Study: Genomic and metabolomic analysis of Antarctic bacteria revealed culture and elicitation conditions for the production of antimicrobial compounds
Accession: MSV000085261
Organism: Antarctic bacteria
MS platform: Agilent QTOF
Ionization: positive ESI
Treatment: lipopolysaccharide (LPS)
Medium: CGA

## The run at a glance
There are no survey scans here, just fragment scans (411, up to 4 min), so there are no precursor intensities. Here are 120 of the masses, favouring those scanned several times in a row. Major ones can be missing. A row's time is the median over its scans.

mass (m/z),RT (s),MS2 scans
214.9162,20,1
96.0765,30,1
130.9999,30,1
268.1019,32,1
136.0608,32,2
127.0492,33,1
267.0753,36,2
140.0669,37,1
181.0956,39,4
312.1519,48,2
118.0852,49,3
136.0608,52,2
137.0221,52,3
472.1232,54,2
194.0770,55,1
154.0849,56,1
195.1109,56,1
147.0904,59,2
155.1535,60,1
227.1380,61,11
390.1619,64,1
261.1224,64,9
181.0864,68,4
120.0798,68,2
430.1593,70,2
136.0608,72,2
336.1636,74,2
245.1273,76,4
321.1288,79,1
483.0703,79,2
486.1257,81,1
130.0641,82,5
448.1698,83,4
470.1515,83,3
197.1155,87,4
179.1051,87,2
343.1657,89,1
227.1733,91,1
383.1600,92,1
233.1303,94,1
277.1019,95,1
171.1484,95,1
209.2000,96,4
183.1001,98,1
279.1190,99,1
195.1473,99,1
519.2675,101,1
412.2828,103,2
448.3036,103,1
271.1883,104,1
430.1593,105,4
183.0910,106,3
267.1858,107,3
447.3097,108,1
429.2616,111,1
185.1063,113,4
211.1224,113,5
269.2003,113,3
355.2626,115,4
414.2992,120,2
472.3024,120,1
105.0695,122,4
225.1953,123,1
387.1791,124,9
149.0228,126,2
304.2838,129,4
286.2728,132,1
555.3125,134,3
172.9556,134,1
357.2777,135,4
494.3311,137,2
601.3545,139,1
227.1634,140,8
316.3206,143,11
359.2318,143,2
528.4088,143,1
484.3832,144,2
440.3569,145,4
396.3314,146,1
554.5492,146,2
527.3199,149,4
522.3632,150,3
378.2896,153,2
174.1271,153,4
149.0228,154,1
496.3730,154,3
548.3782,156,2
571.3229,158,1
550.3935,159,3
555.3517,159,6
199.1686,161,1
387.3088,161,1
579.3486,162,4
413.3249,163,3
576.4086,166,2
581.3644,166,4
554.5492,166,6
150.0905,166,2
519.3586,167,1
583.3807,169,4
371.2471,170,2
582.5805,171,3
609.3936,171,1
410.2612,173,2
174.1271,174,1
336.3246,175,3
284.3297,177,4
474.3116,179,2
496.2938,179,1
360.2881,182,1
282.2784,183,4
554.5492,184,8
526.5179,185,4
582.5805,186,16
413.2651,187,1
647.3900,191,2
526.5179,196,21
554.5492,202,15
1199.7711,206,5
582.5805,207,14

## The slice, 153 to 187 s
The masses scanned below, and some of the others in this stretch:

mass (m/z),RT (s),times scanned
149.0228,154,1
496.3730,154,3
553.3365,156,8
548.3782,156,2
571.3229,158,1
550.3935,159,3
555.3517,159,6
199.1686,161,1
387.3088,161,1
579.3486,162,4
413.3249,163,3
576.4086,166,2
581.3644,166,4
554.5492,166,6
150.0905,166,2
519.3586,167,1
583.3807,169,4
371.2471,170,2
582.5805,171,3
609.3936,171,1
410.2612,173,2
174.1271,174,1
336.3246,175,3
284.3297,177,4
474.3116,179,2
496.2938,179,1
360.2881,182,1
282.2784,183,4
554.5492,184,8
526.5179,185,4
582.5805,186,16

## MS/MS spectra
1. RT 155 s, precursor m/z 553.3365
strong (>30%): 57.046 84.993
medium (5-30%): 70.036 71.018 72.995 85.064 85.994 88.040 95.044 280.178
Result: Ion formula probably C31H45N4O5+. Estimated probability 0.51.
Fragment ions: 57.046 C2H5N2+; 85.064 C5H9O+; 88.040 C3H6NO2+

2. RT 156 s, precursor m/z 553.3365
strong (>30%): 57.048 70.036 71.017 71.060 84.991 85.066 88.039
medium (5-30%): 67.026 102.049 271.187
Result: Ion formula probably C28H50NaO9+. Another ion of the same compound would help confirm this. Some main peaks are unassigned, so the spectrum may be mixed.

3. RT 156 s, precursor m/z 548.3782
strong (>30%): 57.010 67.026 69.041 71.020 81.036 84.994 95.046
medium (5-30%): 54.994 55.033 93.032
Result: Ion formula probably C28H54NO9+. This scan alone may not settle the call. Some main peaks are unassigned, so the spectrum may be mixed.

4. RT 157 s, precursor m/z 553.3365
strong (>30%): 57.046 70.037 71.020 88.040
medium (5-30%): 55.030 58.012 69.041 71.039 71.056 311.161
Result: Ion formula probably C28H50NaO9+. Another ion of the same compound would help confirm this. Some main peaks are unassigned, so the spectrum may be mixed.

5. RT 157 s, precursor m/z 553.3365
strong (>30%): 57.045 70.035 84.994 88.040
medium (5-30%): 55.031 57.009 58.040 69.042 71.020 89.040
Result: Ion formula probably C31H45N4O5+. Estimated probability 0.51.
Fragment ions: 57.045 C2H5N2+; 88.040 C3H6NO2+

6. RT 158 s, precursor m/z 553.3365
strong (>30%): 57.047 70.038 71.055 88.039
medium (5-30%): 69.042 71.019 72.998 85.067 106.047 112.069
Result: Ion formula probably C31H45N4O5+. Some main peaks are unassigned, so the spectrum may be mixed.

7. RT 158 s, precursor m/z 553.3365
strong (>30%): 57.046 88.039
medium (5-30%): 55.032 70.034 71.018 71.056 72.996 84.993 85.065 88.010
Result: Ion formula probably C31H45N4O5+. Some main peaks are unassigned, so the spectrum may be mixed.

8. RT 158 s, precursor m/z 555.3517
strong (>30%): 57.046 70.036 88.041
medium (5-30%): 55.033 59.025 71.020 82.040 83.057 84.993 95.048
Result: Composition C28H52NaO9+; not identified further. Another ion of the same compound would help confirm this. Some main peaks are unassigned, so the spectrum may be mixed.

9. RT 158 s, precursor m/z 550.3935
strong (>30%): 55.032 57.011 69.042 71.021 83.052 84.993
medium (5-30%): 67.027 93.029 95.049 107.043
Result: Composition C28H56NO9+; not identified further. This scan alone may not settle the call. Some main peaks are unassigned, so the spectrum may be mixed.

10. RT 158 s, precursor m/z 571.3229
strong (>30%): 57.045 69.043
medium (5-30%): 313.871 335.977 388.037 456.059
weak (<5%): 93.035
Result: Ion formula probably C28H52KO9+. Another ion of the same compound would help confirm this. Some main peaks are unassigned, so the spectrum may be mixed.

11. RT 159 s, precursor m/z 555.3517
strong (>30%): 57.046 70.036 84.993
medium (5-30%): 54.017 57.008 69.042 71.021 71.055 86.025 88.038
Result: Ion formula probably C28H52NaO9+. Another ion of the same compound would help confirm this. Some main peaks are unassigned, so the spectrum may be mixed.

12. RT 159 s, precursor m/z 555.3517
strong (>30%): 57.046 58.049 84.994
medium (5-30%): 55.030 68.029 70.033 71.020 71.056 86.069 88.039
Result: Ion formula probably C28H52NaO9+. Another ion of the same compound would help confirm this. Some main peaks are unassigned, so the spectrum may be mixed.

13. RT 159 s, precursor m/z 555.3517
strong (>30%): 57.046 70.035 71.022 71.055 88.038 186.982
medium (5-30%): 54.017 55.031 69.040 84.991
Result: Ion formula probably C28H52NaO9+. Another ion of the same compound would help confirm this. Some main peaks are unassigned, so the spectrum may be mixed.

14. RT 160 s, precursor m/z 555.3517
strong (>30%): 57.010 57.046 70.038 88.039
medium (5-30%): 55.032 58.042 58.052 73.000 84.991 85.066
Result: Ion formula probably C28H52NaO9+. Another ion of the same compound would help confirm this. Some main peaks are unassigned, so the spectrum may be mixed.

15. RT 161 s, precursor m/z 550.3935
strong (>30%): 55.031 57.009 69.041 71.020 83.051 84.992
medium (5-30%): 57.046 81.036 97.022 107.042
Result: Composition C28H56NO9+; not identified further. This scan alone may not settle the call. Some main peaks are unassigned, so the spectrum may be mixed.

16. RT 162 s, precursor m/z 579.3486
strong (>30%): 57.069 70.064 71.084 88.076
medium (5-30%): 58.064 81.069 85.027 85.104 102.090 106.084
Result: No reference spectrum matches. Formula: undetermined. Small ions: 88.076 C4H10NO+, 71.084 C5H11+, 70.064 C4H8N+, 58.064 C3H8N+, 57.069 C4H9+. Commonly read as 70.064 (proline immonium), though other structures fit.

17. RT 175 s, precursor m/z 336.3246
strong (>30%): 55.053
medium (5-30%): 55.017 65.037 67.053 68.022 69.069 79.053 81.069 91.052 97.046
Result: Composition C22H42NO+; not identified further. Estimated probability 0.94.
Fragment ions: 55.017 C3H3O+; 55.053 C4H7+; 65.037 C5H5+; 67.053 C5H7+; 69.069 C5H9+; 79.053 C6H7+; 81.069 C6H9+; 91.052 C7H7+

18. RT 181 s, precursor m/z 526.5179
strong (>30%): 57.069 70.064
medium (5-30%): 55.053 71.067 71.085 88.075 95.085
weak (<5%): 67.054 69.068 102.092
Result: Composition C33H68NO3+; not identified further. Estimated probability 0.96.
Fragment ions: 55.053 C4H7+; 57.069 C4H9+; 67.054 C5H7+; 71.085 C5H11+; 95.085 C7H11+

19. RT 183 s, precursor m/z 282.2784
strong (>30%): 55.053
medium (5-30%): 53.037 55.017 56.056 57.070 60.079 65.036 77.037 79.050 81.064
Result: Composition C18H36NO+; not identified further. Estimated probability 1.00. Class: Fatty Acyls. Possibly formed in the source.
Fragment ions: 53.037 C4H5+; 55.017 C3H3O+; 55.053 C4H7+; 57.070 C4H9+; 77.037 C6H5+

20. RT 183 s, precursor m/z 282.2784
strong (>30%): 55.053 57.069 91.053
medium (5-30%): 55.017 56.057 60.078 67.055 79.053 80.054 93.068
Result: Composition C18H36NO+; not identified further. Estimated probability 1.00. Class: Fatty Acyls. Possibly formed in the source.
Fragment ions: 55.017 C3H3O+; 55.053 C4H7+; 57.069 C4H9+; 67.055 C5H7+; 79.053 C6H7+; 91.053 C7H7+

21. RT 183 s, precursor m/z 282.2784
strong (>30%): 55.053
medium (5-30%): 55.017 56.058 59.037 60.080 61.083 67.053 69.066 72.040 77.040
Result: Composition C18H36NO+; not identified further. Possibly formed in the source. Estimated probability 1.00.
Fragment ions: 55.017 C3H3O+; 55.053 C4H7+; 60.080 C3H10N+; 67.053 C5H7+; 77.040 C6H5+

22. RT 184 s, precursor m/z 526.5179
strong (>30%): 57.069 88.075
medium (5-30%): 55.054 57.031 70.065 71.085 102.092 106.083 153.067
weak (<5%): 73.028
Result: Composition C33H68NO3+; not identified further. Estimated probability 0.96.
Fragment ions: 55.054 C4H7+; 57.069 C4H9+; 71.085 C5H11+; 73.028 C3H5O2+

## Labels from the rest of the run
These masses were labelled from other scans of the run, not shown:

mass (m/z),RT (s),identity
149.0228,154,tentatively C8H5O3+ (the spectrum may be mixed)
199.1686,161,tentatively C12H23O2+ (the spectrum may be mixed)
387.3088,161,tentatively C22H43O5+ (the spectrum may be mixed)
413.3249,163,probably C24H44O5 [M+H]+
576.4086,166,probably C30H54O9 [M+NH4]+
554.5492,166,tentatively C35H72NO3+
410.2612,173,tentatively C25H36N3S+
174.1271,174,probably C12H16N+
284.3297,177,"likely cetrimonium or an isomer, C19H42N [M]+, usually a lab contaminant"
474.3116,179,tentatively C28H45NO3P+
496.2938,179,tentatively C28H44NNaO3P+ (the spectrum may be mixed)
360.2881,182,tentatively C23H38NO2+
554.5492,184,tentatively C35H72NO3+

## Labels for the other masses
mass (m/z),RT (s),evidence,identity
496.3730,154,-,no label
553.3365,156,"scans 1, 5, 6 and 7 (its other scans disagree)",tentatively C31H45N4O5+
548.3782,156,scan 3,tentatively C28H54NO9+ (the spectrum may be mixed)
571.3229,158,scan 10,tentatively C28H52KO9+ (the spectrum may be mixed)
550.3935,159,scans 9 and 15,probably C28H56NO9+ (the spectrum may be mixed)
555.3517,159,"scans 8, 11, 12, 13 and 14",probably C28H52NaO9+ (the spectrum may be mixed)
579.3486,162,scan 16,no label
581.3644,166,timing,probably [M+Na]+ of the molecule that gives 576.4086 (C30H54O9)
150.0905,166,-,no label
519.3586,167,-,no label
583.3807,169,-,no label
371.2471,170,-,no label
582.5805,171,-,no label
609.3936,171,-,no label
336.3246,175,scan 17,C22H42NO+
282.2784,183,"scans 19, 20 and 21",C18H36NO+
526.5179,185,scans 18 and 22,C33H68NO3+
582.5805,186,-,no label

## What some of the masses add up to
- At 166 s, 2 masses probably come from one molecule, C30H54O9: 576.4086 [M+NH4]+ and 581.3644 [M+Na]+.